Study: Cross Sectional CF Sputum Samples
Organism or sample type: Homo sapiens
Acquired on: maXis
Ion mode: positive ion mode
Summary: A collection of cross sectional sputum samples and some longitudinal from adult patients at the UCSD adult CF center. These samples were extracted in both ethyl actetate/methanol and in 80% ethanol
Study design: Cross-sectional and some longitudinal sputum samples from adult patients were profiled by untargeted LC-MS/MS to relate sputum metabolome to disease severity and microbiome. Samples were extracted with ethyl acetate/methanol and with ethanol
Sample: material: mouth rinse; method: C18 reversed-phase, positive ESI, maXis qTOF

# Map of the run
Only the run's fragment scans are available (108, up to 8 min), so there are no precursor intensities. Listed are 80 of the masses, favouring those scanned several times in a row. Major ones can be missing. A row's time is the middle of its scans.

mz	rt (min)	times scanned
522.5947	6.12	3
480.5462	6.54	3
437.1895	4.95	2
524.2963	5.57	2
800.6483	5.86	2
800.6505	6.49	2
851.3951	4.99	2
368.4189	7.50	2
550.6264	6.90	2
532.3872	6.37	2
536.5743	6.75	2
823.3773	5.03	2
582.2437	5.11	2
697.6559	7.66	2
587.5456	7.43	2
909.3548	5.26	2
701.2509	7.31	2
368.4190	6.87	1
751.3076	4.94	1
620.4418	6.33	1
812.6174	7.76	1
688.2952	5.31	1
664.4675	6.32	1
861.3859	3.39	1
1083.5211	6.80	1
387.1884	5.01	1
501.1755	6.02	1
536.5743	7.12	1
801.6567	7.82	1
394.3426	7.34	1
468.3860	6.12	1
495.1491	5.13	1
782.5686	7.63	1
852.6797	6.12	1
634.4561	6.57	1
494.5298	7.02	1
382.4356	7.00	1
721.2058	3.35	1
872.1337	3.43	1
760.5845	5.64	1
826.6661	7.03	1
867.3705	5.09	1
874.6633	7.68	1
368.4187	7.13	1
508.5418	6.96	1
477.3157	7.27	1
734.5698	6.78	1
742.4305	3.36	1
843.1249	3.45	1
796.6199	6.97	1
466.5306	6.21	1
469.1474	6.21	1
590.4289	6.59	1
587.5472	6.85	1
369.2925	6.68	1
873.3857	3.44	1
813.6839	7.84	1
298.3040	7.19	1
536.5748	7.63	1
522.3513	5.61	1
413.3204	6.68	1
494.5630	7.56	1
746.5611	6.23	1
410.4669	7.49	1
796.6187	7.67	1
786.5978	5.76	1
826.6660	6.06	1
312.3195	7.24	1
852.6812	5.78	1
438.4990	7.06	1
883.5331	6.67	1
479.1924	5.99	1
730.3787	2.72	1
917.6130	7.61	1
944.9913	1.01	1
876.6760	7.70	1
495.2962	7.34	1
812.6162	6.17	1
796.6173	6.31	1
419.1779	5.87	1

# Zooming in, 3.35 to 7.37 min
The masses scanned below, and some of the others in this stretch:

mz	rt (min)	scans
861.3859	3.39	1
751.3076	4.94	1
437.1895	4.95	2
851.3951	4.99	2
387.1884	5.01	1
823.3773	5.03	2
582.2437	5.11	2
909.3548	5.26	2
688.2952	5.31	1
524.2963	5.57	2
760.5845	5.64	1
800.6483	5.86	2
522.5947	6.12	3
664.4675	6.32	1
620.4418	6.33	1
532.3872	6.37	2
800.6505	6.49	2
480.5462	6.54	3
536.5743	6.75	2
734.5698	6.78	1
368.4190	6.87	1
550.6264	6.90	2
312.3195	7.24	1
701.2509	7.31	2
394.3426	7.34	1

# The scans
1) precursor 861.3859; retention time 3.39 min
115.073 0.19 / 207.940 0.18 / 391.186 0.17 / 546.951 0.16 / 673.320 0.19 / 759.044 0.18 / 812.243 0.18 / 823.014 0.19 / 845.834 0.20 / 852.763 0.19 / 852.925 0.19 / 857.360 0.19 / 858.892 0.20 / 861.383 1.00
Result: Tentative composition C42H62NaO17+.

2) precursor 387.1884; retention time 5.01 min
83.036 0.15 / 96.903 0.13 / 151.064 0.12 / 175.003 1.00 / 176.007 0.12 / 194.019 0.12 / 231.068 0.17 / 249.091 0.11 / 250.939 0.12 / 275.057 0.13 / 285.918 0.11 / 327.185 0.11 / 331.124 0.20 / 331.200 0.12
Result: Precursor loses C4H8 to 331.124.

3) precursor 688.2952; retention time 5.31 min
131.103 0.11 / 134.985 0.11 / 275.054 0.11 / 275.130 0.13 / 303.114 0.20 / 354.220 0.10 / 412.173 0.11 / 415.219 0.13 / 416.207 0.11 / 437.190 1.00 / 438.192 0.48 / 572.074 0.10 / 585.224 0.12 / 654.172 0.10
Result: Candidate ion formulas, none certain: C35H46NO13+ 0.08.

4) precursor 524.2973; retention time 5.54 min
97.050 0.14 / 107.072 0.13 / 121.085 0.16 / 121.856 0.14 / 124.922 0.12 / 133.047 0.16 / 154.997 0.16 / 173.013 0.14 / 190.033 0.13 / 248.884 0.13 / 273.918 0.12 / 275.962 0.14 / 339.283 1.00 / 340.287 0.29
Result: Tentative composition C24H47NO9P+.

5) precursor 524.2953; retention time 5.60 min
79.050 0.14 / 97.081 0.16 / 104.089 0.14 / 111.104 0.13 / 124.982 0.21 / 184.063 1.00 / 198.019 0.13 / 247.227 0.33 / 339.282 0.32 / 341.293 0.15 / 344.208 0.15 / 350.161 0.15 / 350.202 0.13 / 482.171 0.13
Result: Tentative composition C24H47NO9P+. A better scan would help confirm this. Much of the strong signal is not assigned to this ion.

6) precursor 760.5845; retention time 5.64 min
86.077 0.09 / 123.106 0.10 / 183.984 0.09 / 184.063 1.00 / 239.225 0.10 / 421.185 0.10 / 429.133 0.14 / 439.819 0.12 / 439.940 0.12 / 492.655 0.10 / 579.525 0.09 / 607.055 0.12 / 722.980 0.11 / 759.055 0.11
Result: Tentative composition C42H83NO8P+. Much of the strong signal is not assigned to this ion.

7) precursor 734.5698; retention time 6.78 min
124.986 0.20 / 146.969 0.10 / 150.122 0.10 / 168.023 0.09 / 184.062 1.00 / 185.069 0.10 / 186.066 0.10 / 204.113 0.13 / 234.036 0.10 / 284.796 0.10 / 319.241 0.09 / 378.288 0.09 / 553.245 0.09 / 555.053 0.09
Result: Tentative composition C40H81NO8P+.

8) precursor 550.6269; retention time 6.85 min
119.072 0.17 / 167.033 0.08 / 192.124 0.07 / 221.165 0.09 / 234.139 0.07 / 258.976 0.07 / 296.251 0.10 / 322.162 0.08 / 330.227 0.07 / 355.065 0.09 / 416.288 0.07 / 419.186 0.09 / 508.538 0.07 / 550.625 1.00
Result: Tentative composition C38H80N+.

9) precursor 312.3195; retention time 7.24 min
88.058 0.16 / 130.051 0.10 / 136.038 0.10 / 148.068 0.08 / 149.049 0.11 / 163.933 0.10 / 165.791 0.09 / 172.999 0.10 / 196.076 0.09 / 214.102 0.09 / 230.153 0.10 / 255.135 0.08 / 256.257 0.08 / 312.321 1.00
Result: Precursor loses C4H8 to 256.257.

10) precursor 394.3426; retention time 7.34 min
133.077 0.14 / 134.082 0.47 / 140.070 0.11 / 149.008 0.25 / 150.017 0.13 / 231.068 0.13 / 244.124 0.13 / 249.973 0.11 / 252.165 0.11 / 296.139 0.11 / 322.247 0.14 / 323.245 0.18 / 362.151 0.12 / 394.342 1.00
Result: Fragments with one fitting formula: 134.082 C5H12NO3+.

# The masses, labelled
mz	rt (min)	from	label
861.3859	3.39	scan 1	tentatively C42H62NaO17+
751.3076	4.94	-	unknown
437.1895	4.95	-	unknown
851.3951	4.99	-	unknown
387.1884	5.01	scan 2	unknown
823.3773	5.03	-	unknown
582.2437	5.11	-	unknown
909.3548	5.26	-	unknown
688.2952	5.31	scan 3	unknown
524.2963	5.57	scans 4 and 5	tentatively C24H47NO9P+
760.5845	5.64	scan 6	tentatively C42H83NO8P+ (the spectrum may be mixed)
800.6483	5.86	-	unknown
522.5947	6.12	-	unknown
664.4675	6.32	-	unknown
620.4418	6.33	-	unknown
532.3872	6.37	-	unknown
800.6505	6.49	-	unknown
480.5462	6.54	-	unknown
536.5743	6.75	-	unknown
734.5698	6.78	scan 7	tentatively C40H81NO8P+
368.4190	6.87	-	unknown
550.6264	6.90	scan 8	tentatively C38H80N+
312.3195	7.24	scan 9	unknown
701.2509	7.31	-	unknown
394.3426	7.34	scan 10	unknown